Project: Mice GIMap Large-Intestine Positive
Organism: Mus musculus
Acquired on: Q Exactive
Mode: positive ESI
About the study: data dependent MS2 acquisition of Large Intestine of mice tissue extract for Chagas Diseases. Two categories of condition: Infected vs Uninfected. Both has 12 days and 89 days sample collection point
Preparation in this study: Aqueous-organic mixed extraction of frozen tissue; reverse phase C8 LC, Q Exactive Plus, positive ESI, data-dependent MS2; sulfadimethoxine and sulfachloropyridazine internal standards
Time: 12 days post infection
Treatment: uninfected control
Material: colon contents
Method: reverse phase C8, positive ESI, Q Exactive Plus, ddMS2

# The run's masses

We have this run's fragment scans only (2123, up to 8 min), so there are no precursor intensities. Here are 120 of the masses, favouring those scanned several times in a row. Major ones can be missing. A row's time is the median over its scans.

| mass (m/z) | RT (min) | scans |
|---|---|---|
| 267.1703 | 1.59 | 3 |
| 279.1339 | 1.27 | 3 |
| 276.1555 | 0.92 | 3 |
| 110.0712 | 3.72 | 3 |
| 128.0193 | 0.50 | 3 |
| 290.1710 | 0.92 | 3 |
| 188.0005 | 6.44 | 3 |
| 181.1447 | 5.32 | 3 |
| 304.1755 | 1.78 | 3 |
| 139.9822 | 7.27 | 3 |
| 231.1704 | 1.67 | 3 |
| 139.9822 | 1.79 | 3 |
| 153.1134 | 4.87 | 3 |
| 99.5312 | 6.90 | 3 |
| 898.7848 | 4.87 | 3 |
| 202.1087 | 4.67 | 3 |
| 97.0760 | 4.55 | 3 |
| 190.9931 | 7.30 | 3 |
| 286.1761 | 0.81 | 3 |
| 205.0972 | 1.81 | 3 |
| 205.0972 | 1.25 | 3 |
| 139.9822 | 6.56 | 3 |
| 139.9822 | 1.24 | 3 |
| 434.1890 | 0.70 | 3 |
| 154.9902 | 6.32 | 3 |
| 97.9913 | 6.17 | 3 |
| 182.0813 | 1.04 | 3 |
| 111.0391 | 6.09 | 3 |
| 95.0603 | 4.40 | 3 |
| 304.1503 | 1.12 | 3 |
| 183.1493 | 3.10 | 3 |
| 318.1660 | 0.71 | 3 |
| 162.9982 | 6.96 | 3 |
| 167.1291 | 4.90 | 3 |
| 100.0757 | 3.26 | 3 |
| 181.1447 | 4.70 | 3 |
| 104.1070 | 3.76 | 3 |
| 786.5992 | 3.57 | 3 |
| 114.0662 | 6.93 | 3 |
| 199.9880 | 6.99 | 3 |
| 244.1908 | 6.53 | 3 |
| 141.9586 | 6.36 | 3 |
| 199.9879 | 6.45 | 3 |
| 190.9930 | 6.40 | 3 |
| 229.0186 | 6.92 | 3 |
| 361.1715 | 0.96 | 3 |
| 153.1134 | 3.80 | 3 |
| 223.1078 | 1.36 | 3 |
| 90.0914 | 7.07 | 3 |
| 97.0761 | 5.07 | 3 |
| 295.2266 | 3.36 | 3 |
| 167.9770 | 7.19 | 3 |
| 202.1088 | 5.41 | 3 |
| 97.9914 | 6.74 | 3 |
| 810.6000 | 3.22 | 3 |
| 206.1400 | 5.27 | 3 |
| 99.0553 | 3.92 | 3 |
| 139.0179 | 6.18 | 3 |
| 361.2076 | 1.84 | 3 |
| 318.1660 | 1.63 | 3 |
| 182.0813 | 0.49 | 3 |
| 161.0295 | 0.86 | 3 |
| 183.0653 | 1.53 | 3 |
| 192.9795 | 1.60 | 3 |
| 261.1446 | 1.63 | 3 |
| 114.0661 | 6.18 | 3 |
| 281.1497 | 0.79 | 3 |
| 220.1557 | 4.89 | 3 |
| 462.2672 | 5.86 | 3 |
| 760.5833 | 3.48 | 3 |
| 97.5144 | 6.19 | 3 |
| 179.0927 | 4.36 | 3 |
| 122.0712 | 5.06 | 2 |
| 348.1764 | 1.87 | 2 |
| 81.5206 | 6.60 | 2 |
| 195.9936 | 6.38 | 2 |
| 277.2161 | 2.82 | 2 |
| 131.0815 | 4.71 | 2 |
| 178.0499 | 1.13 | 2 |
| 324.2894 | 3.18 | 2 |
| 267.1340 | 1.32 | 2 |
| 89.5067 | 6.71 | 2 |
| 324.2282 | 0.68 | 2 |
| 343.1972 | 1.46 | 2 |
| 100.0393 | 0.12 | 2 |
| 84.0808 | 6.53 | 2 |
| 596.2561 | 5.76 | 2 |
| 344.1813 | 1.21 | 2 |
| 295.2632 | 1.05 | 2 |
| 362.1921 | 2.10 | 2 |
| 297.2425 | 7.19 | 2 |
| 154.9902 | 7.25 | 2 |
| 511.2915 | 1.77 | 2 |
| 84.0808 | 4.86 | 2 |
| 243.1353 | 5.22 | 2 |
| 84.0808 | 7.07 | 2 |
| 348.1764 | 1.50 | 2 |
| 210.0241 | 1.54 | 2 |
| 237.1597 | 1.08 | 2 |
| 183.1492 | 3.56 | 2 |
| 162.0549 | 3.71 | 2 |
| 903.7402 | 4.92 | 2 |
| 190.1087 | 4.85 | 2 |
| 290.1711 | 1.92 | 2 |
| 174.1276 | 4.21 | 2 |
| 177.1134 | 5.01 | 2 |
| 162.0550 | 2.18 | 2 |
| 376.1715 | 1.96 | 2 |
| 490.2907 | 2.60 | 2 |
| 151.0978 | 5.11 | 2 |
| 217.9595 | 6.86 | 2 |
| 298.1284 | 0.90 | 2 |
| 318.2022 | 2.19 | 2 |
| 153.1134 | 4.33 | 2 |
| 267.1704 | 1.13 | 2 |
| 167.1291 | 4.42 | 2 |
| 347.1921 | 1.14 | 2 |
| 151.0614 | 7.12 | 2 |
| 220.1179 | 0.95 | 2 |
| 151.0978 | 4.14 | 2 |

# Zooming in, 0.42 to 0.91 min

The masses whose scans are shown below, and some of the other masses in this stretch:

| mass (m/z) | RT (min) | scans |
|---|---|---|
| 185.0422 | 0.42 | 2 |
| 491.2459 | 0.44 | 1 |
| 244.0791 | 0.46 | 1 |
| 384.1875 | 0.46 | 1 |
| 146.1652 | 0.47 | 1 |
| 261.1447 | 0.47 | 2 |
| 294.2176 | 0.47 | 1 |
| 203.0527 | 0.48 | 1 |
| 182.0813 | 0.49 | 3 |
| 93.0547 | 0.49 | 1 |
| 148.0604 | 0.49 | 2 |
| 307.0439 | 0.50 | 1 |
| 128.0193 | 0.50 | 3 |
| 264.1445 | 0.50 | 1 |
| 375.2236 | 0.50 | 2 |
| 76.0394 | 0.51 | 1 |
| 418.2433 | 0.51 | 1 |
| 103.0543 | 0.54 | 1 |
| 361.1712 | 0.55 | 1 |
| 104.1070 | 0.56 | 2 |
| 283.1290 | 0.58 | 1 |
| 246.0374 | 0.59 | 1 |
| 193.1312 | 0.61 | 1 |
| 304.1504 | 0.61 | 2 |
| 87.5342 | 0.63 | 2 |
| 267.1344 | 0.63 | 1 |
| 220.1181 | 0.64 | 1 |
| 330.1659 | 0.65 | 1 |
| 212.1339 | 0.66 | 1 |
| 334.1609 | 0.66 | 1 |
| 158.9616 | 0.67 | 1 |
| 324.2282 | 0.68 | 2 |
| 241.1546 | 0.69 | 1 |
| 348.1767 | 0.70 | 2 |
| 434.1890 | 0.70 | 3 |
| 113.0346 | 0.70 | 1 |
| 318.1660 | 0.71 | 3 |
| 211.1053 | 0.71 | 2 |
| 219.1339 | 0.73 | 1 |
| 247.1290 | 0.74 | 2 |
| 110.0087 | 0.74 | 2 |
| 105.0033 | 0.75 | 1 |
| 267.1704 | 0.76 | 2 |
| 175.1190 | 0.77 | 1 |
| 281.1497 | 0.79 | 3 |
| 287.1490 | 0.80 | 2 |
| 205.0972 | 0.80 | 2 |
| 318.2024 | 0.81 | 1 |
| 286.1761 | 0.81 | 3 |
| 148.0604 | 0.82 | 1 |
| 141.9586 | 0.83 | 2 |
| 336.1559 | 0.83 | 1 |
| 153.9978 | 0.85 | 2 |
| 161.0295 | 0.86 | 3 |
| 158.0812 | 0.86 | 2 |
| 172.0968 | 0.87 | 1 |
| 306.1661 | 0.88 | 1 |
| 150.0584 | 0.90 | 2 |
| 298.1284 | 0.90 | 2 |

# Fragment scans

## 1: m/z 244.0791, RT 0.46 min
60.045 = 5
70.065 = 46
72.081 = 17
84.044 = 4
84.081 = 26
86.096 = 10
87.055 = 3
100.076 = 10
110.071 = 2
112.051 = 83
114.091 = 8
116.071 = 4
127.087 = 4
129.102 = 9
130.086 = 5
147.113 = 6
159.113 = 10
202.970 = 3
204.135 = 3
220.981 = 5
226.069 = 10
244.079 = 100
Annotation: Ion C8H15NNaO6+, likely [M+Na]+ of C8H15NO6; structure open. Class: Organooxygen compounds.
Candidates for C8H15NO6 [M+Na]+, with the chance of each: 0.25 N-acetylglucosamine, CC(=O)NC1C(O)OC(CO)C(O)C1O; 0.14 CN(C=O)C1C(O)OC(CO)C(O)C1O; 0.09 N-Acetyl-D-Mannosamine, CC(=O)NC(C=O)C(O)C(O)C(O)CO; 0.52 none of these
Fragment ions: 60.045 C2H6NO+ (loss of C6H9NaO5); 70.065 C4H8N+ (loss of C4H7NaO6); 72.081 C4H10N+ (loss of C4H5NaO6); 84.044 C4H6NO+ (loss of C4H9NaO5); 84.081 C5H10N+ (loss of C3H5NaO6); 86.096 C5H12N+ (loss of C3H3NaO6); 100.076 C5H10NO+ (loss of C3H5NaO5); 114.091 C6H12NO+ (loss of C2H3NaO5); 116.071 C5H10NO2+ (loss of C3H5NaO4); 130.086 C6H12NO2+ (loss of C2H3NaO4); 226.069 C8H13NNaO5+ (loss of H2O); 244.079 C8H15NNaO6+ (precursor)

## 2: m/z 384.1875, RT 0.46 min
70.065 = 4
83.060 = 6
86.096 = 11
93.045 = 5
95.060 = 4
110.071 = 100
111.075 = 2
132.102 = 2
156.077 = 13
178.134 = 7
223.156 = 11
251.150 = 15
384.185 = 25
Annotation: [M+H]+ of C16H25N5O6; a weak lead is CC(C)CC(NC(=O)C(N)Cc1cnc[nH]1)C(=O)NC(CC(=O)O)C(=O)O or something close to it. Class: Polypeptides.
Candidates for C16H25N5O6 [M+H]+, with the chance of each: 0.11 CC(C)CC(NC(=O)C(N)Cc1cnc[nH]1)C(=O)NC(CC(=O)O)C(=O)O; 0.06 CCC(C)C(NC(=O)C(N)Cc1cnc[nH]1)C(=O)NC(CC(=O)O)C(=O)O; 0.83 none of these
Fragment ions: 70.065 C4H8N+; 83.060 C4H7N2+; 86.096 C5H12N+; 93.045 C5H5N2+; 110.071 C5H8N3+; 156.077 C6H10N3O2+; 178.134 C10H16N3+; 223.156 C11H19N4O+ (loss of C5H7NO5); 251.150 C12H19N4O2+ (loss of C4H7NO4); 384.185 C16H26N5O6+ (precursor)

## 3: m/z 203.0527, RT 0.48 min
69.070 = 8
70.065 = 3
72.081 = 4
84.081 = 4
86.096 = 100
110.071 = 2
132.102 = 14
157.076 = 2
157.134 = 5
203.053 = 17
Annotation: No confident formula. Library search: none.

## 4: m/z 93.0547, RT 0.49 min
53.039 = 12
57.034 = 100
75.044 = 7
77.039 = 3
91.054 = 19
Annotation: [M+H]+ of C3H8O3; best candidate, uncertain: Glycerol, OCC(O)CO.
Candidates for C3H8O3 [M+H]+, with the chance of each: 0.57 Glycerol, OCC(O)CO; 0.43 none of these
Fragment ions: 57.034 C3H5O+ (loss of 2 H2O); 75.044 C3H7O2+ (loss of H2O)

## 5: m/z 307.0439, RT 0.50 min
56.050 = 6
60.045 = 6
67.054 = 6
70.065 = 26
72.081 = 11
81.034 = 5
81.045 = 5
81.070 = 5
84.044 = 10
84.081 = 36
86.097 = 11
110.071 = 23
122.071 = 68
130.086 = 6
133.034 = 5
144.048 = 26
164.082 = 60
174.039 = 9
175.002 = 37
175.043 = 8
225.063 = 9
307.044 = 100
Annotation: [M+K]+ of C10H12N4O5; best candidate, uncertain: Inosine, O=c1nc[nH]c2c1ncn2C1OC(CO)C(O)C1O. This ion alone may not settle the call.
Fragment ions: 56.050 C3H6N+; 60.045 C2H6NO+; 67.054 C5H7+; 70.065 C4H8N+; 72.081 C4H10N+; 81.034 C5H5O+; 81.045 C4H5N2+; 81.070 C6H9+; 84.044 C4H6NO+; 84.081 C5H10N+; 110.071 C5H8N3+ (loss of C5H4KNO5); 122.071 C6H8N3+ (loss of C4H4KNO5); 164.082 C8H10N3O+ (loss of C2H2KNO4); 174.039 C4H6N4O4+•; 175.002 C5H4KN4O+ (loss of C5H8O4); 307.044 C10H12KN4O5+ (precursor)

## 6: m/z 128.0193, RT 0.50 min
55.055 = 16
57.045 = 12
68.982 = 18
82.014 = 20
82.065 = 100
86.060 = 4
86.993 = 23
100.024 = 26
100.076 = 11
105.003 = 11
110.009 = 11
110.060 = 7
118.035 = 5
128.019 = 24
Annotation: Reads as magnesium adduct ion (MgC3H6NO3+).

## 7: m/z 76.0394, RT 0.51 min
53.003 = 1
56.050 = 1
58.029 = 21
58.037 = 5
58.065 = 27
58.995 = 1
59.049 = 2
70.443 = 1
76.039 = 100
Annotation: Ion C2H6NO2+, likely [M+H]+ of C2H5NO2; structure open.

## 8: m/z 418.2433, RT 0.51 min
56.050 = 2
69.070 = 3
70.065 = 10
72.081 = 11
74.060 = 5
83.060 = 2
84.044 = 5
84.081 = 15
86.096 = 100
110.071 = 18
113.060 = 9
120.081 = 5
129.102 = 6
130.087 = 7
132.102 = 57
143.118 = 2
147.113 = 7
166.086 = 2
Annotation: Ion formula probably C20H36NO8+.
Fragment ions: 70.065 C4H8N+; 72.081 C4H10N+; 74.060 C3H8NO+; 84.044 C4H6NO+; 84.081 C5H10N+; 86.096 C5H12N+; 113.060 C6H9O2+; 120.081 C8H10N+; 130.087 C6H12NO2+; 132.102 C6H14NO2+

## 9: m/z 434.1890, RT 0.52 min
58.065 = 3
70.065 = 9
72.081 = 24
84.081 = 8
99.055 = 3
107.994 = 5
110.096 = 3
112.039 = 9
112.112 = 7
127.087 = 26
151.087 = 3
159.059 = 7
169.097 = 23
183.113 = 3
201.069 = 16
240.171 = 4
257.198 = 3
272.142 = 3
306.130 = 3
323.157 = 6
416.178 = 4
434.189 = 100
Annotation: Ion C17H32N5O4S2+, likely [M+H]+ of C17H31N5O4S2; structure open. Class: Carboxylic acids and derivatives.
Fragment ions: 58.065 C3H8N+; 70.065 C4H8N+; 72.081 C4H10N+; 84.081 C5H10N+; 99.055 C4H7N2O+; 107.994 C2H6NS2+; 110.096 C7H12N+; 112.039 C5H6NO2+; 112.112 C7H14N+; 127.087 C6H11N2O+; 151.087 C8H11N2O+; 159.059 C6H11N2OS+; 169.097 C8H13N2O2+; 183.113 C9H15N2O2+; 240.171 C12H22N3O2+ (loss of C5H10N2O2S2); 257.198 C12H25N4O2+ (loss of C5H7NO2S2); 272.142 C12H22N3O2S+ (loss of C5H10N2O2S); 306.130 C12H24N3O2S2+ (loss of C5H8N2O2); 323.157 C12H27N4O2S2+ (loss of C5H5NO2); 416.178 C17H30N5O3S2+ (loss of H2O); 434.189 C17H32N5O4S2+ (precursor)

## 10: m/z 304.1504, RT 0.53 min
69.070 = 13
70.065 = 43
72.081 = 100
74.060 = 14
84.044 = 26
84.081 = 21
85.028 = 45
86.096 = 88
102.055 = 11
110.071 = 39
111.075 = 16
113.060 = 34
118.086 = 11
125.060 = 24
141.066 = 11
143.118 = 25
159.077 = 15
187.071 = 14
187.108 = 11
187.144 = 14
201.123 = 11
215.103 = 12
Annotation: Ion C12H22N3O6+, likely [M+H]+ of C12H21N3O6; structure open. This scan alone may not settle the call.
Fragment ions: 69.070 C5H9+; 70.065 C4H8N+; 72.081 C4H10N+; 74.060 C3H8NO+; 84.044 C4H6NO+; 84.081 C5H10N+; 85.028 C4H5O2+; 86.096 C5H12N+; 102.055 C4H8NO2+; 110.071 C5H8N3+ (loss of C7H14O6); 113.060 C6H9O2+ (loss of C6H13N3O4); 118.086 C5H12NO2+ (loss of C7H10N2O4); 125.060 C7H9O2+ (loss of C5H13N3O4); 141.066 C6H9N2O2+ (loss of C6H13NO4); 143.118 C7H15N2O+ (loss of C5H7NO5); 159.077 C6H11N2O3+ (loss of C6H11NO3); 187.071 C7H11N2O4+ (loss of C5H11NO2); 187.108 C8H15N2O3+ (loss of C4H7NO3); 187.144 C9H19N2O2+ (loss of C3H3NO4); 201.123 C9H17N2O3+ (loss of C3H5NO3); 215.103 C9H15N2O4+ (loss of C3H7NO2)

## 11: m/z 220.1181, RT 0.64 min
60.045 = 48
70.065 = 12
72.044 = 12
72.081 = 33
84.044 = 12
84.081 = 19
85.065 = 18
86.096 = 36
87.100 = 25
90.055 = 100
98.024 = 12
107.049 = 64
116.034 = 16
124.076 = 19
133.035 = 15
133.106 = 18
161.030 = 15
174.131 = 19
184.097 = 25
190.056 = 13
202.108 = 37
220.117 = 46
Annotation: [M+H]+ of C9H17NO5; best candidate, uncertain: pantothenic acid, CC(C)(CO)C(O)C(=O)NCCC(=O)O.
Candidates for C9H17NO5 [M+H]+, with the chance of each: 0.62 pantothenic acid, CC(C)(CO)C(O)C(=O)NCCC(=O)O; 0.06 3-[(2,4-dihydroxy-4-methylpentanoyl)amino]propanoic acid, CC(C)(O)CC(O)C(=O)NCCC(=O)O; 0.32 none of these
Fragment ions: 60.045 C2H6NO+ (loss of C7H12O4); 70.065 C4H8N+ (loss of C5H10O5); 72.044 C3H6NO+ (loss of C6H12O4); 72.081 C4H10N+ (loss of C5H8O5); 84.044 C4H6NO+ (loss of C5H12O4); 84.081 C5H10N+ (loss of C4H8O5); 85.065 C5H9O+ (loss of C4H9NO4); 86.096 C5H12N+ (loss of C4H6O5); 90.055 C3H8NO2+ (loss of C6H10O3); 98.024 C4H4NO2+; 107.049 C7H7O+; 116.034 C4H6NO3+ (loss of C5H12O2); 124.076 C7H10NO+; 184.097 C9H14NO3+ (loss of 2 H2O); 202.108 C9H16NO4+ (loss of H2O); 220.117 C9H18NO5+ (precursor)

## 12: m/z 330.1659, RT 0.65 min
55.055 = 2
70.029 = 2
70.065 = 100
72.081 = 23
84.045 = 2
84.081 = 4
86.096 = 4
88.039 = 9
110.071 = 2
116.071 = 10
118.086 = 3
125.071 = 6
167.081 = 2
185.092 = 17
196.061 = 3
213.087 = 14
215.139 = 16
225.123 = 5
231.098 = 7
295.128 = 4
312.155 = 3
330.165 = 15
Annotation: [M+H]+ of C14H23N3O6; a weak lead is Asp-Pro-Val, CC(C)C(NC(=O)C1CCCN1C(=O)C(N)CC(=O)O)C(=O)O or something close to it. Class: Carboxylic acids and derivatives.
Fragment ions: 70.065 C4H8N+; 72.081 C4H10N+; 86.096 C5H12N+; 88.039 C3H6NO2+; 116.071 C5H10NO2+; 125.071 C6H9N2O+; 185.092 C8H13N2O3+ (loss of C6H11NO3); 213.087 C9H13N2O4+ (loss of C5H11NO2); 215.139 C10H19N2O3+ (loss of C4H5NO3); 225.123 C11H17N2O3+ (loss of C3H7NO3); 231.098 C9H15N2O5+ (loss of C5H9NO); 330.165 C14H24N3O6+ (precursor)

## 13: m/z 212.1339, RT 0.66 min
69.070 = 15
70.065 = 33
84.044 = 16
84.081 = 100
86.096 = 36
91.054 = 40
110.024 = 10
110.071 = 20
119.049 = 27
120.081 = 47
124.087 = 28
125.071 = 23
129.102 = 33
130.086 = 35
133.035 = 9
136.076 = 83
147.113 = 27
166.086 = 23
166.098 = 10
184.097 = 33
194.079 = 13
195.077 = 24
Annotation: No confident formula. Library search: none.

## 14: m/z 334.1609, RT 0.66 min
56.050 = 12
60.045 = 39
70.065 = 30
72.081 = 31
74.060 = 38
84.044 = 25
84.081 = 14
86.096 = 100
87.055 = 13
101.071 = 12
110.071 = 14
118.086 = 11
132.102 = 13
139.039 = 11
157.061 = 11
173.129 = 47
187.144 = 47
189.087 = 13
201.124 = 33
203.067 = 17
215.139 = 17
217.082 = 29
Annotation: Ion C13H24N3O7+, likely [M+H]+ of C13H23N3O7; structure open. Class: Polypeptides.
Candidates for C13H23N3O7 [M+H]+, with the chance of each: 0.18 Ser-Asp-Ile, CCC(C)C(NC(=O)C(CC(=O)O)NC(=O)C(N)CO)C(=O)O; 0.82 none of these
Fragment ions: 56.050 C3H6N+; 60.045 C2H6NO+; 70.065 C4H8N+; 72.081 C4H10N+; 74.060 C3H8NO+; 84.044 C4H6NO+; 84.081 C5H10N+; 86.096 C5H12N+; 87.055 C3H7N2O+; 101.071 C4H9N2O+; 110.071 C5H8N3+; 118.086 C5H12NO2+; 132.102 C6H14NO2+; 139.039 C7H7O3+ (loss of C6H17N3O4); 157.061 C6H9N2O3+ (loss of C7H15NO4); 173.129 C8H17N2O2+ (loss of C5H7NO5); 187.144 C9H19N2O2+ (loss of C4H5NO5); 189.087 C7H13N2O4+ (loss of C6H11NO3); 201.124 C9H17N2O3+ (loss of C4H7NO4); 203.067 C7H11N2O5+ (loss of C6H13NO2); 215.139 C10H19N2O3+ (loss of C3H5NO4); 217.082 C8H13N2O5+ (loss of C5H11NO2)

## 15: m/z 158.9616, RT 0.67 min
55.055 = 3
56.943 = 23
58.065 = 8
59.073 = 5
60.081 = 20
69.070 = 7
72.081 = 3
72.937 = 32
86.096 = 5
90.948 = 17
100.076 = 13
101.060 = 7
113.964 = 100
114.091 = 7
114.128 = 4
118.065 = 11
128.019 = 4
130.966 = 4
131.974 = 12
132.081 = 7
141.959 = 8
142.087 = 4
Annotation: Likely salt cluster ion. This scan alone may not settle the call.

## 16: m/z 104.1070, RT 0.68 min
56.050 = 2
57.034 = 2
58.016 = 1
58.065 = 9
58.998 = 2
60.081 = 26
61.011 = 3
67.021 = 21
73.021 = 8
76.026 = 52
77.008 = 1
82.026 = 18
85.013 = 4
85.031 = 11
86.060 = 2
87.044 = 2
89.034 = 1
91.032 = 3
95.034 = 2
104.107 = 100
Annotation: Ion formula C5H14NO+; adduct and structure open. This scan alone may not settle the call.

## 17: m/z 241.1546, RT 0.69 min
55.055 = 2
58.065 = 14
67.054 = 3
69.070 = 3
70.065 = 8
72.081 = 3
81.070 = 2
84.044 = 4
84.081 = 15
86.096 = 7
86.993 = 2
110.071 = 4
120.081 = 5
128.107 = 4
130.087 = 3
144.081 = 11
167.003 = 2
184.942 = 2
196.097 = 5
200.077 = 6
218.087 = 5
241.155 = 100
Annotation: Ion formula probably C12H21N2O3+.
Fragment ions: 55.055 C4H7+ (loss of C8H14N2O3); 58.065 C3H8N+ (loss of C9H13NO3); 67.054 C5H7+ (loss of C7H14N2O3); 69.070 C5H9+ (loss of C7H12N2O3); 70.065 C4H8N+ (loss of C8H13NO3); 72.081 C4H10N+ (loss of C8H11NO3); 81.070 C6H9+ (loss of C6H12N2O3); 84.044 C4H6NO+ (loss of C8H15NO2); 84.081 C5H10N+ (loss of C7H11NO3); 86.096 C5H12N+ (loss of C7H9NO3); 120.081 C8H10N+ (loss of C4H11NO3); 128.107 C7H14NO+ (loss of C5H7NO2); 130.087 C6H12NO2+ (loss of C6H9NO); 144.081 C10H10N+; 196.097 C10H14NO3+ (loss of C2H7N); 241.155 C12H21N2O3+ (precursor)

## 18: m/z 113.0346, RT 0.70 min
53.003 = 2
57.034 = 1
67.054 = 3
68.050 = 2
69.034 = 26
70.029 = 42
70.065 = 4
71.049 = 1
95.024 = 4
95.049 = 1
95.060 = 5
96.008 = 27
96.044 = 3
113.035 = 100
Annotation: [M+H]+ of C4H4N2O2; a weak lead is Uracil, O=c1cc[nH]c(=O)[nH]1 or something close to it. Class: Diazines.
Candidates for C4H4N2O2 [M+H]+, with the chance of each: 0.44 Uracil, O=c1cc[nH]c(=O)[nH]1; 0.56 none of these
Fragment ions: 70.029 C3H4NO+ (loss of HNCO); 95.024 C4H3N2O+ (loss of H2O); 96.008 C4H2NO2+ (loss of NH3); 113.035 C4H5N2O2+ (precursor)

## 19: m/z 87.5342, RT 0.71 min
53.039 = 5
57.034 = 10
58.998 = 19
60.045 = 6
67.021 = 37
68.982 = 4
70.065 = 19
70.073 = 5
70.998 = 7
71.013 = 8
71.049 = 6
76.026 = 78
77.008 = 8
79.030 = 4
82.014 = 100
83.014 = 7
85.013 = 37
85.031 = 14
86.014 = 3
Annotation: No confident formula. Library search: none.

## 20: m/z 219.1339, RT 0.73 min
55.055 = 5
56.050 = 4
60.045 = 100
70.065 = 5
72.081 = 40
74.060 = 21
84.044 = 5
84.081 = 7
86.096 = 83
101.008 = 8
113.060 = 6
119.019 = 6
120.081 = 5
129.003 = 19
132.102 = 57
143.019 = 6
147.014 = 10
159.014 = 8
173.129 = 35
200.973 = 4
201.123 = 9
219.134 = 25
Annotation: Ion C9H19N2O4+, likely [M+H]+ of C9H18N2O4; structure open. Class: Carboxylic acids and derivatives.
Fragment ions: 55.055 C4H7+ (loss of C5H12N2O4); 60.045 C2H6NO+ (loss of C7H13NO3); 70.065 C4H8N+ (loss of C5H11NO4); 72.081 C4H10N+ (loss of C5H9NO4); 74.060 C3H8NO+ (loss of C6H11NO3); 84.044 C4H6NO+ (loss of C5H13NO3); 84.081 C5H10N+ (loss of C4H9NO4); 86.096 C5H12N+ (loss of C4H7NO4); 113.060 C6H9O2+ (loss of C3H10N2O2); 120.081 C8H10N+; 132.102 C6H14NO2+ (loss of C3H5NO2); 173.129 C8H17N2O2+ (loss of CH2O2); 201.123 C9H17N2O3+ (loss of H2O); 219.134 C9H19N2O4+ (precursor)

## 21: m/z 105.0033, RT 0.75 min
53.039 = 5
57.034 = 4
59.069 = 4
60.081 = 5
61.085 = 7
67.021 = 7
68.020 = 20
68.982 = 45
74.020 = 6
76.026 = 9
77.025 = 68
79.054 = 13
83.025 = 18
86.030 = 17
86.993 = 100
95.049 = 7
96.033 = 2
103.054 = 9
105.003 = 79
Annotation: Precursor loses H2O to 86.993, 2 H2O to 68.982. No confident formula. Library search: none.

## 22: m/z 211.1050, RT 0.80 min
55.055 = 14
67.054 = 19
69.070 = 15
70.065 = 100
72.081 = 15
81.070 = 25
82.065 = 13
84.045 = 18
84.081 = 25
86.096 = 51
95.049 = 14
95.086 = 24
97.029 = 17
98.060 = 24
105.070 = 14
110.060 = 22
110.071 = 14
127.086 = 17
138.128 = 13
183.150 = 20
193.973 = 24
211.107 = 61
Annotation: Ion formula probably C8H16N2NaO3+.
Fragment ions: 55.055 C4H7+ (loss of C4H9N2NaO3); 67.054 C5H7+ (loss of C3H9N2NaO3); 69.070 C5H9+ (loss of C3H7N2NaO3); 70.065 C4H8N+ (loss of C4H8NNaO3); 72.081 C4H10N+ (loss of C4H6NNaO3); 81.070 C6H9+ (loss of C2H7N2NaO3); 82.065 C5H8N+ (loss of C3H8NNaO3); 84.045 C4H6NO+ (loss of C4H10NNaO2); 84.081 C5H10N+ (loss of C3H6NNaO3); 86.096 C5H12N+ (loss of C3H4NNaO3); 95.049 C6H7O+; 95.086 C7H11+ (loss of CH5N2NaO3); 97.029 C5H5O2+; 98.060 C5H8NO+ (loss of C3H8NNaO2); 105.070 C8H9+; 110.060 C6H8NO+; 127.086 C6H11N2O+ (loss of C2H5NaO2); 211.107 C8H16N2NaO3+ (precursor)

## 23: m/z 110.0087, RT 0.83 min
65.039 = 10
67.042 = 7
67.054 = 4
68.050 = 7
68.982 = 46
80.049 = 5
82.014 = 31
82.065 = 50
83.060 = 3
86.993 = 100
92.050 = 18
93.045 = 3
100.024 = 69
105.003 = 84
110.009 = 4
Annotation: Reads as magnesium adduct ion (MgC3H4NO2+).

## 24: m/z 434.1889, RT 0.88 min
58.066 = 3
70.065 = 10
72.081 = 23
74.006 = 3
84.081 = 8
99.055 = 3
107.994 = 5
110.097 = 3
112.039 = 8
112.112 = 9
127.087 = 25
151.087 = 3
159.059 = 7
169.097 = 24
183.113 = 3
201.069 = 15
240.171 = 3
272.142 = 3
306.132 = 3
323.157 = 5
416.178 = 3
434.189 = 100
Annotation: Ion C17H32N5O4S2+, likely [M+H]+ of C17H31N5O4S2; structure open.
Fragment ions: 58.066 C3H8N+; 70.065 C4H8N+; 72.081 C4H10N+; 74.006 C2H4NS+; 84.081 C5H10N+; 99.055 C4H7N2O+; 107.994 C2H6NS2+; 110.097 C7H12N+; 112.039 C5H6NO2+; 112.112 C7H14N+; 127.087 C6H11N2O+; 151.087 C8H11N2O+; 159.059 C6H11N2OS+; 169.097 C8H13N2O2+; 183.113 C9H15N2O2+; 240.171 C12H22N3O2+ (loss of C5H10N2O2S2); 272.142 C12H22N3O2S+ (loss of C5H10N2O2S); 323.157 C12H27N4O2S2+ (loss of C5H5NO2); 416.178 C17H30N5O3S2+ (loss of H2O); 434.189 C17H32N5O4S2+ (precursor)

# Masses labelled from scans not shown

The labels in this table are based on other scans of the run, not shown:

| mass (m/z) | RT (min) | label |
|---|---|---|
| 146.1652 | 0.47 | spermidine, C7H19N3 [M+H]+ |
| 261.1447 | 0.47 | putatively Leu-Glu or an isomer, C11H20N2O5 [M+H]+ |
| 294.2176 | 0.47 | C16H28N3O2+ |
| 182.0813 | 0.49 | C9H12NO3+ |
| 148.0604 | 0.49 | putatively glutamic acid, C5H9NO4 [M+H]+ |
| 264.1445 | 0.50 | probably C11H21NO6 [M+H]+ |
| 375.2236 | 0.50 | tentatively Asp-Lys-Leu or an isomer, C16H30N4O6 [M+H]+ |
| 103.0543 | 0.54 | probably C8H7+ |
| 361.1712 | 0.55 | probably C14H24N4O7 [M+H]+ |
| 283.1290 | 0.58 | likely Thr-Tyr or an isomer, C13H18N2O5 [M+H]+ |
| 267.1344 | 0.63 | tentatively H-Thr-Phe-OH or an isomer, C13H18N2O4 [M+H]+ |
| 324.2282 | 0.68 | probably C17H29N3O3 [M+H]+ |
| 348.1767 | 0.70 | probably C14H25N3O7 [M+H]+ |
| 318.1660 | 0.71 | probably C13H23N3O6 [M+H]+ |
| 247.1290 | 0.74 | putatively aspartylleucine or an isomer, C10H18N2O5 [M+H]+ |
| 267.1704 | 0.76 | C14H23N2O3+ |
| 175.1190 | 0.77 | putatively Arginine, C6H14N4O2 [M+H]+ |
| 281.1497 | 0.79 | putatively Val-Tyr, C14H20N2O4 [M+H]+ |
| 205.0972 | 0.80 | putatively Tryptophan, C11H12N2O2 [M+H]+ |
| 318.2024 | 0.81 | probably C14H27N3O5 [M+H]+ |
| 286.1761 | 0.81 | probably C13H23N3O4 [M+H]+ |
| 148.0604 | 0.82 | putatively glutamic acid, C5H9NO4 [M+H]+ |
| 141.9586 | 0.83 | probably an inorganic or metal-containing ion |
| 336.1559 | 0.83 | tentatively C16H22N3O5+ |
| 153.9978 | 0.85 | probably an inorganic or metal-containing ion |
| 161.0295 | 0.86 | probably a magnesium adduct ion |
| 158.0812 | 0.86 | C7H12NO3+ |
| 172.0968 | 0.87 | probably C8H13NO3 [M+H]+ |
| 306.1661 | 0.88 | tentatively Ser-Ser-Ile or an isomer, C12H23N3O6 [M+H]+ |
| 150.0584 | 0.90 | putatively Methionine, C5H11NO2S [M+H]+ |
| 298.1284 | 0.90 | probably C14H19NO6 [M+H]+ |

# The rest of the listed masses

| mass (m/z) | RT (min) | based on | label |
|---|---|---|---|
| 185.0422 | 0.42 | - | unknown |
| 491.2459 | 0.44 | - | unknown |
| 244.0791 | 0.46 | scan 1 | probably C8H15NO6 [M+Na]+ |
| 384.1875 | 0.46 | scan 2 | tentatively CC(C)CC(NC(=O)C(N)Cc1cnc[nH]1)C(=O)NC(CC(=O)O)C(=O)O or an isomer, C16H25N5O6 [M+H]+ |
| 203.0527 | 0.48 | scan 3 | unknown |
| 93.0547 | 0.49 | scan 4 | tentatively Glycerol, C3H8O3 [M+H]+ |
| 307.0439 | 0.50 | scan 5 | tentatively Inosine, C10H12N4O5 [M+K]+ |
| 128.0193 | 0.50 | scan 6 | probably a magnesium adduct ion |
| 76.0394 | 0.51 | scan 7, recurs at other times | probably C2H5NO2 [M+H]+ (perhaps background, or a peak's tail) |
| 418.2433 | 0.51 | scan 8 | tentatively C20H36NO8+ |
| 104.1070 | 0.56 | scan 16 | probably C5H14NO+ |
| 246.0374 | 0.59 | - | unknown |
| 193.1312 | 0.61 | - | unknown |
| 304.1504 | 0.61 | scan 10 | probably C12H21N3O6 [M+H]+ |
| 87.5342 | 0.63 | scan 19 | unknown |
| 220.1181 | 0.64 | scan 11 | tentatively pantothenic acid, C9H17NO5 [M+H]+ |
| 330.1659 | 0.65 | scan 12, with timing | tentatively Asp-Pro-Val or an isomer, C14H23N3O6 [M+H]+, though it may just be [M+H-H2O]+ of the molecule that gives 348.1767 (C14H25N3O7) |
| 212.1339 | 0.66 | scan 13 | unknown |
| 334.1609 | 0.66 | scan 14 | probably C13H23N3O7 [M+H]+ |
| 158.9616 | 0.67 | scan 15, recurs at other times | probably a salt cluster ion (perhaps background, or a peak's tail) |
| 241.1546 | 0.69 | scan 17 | tentatively C12H21N2O3+ |
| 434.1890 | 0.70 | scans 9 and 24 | probably C17H31N5O4S2 [M+H]+ |
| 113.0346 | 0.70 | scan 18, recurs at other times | tentatively Uracil or an isomer, C4H4N2O2 [M+H]+ (perhaps background, or a peak's tail) |
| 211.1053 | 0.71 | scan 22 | tentatively C8H16N2NaO3+ |
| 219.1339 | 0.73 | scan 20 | probably C9H18N2O4 [M+H]+ |
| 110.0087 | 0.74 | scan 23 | probably a magnesium adduct ion |
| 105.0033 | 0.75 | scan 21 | unknown |
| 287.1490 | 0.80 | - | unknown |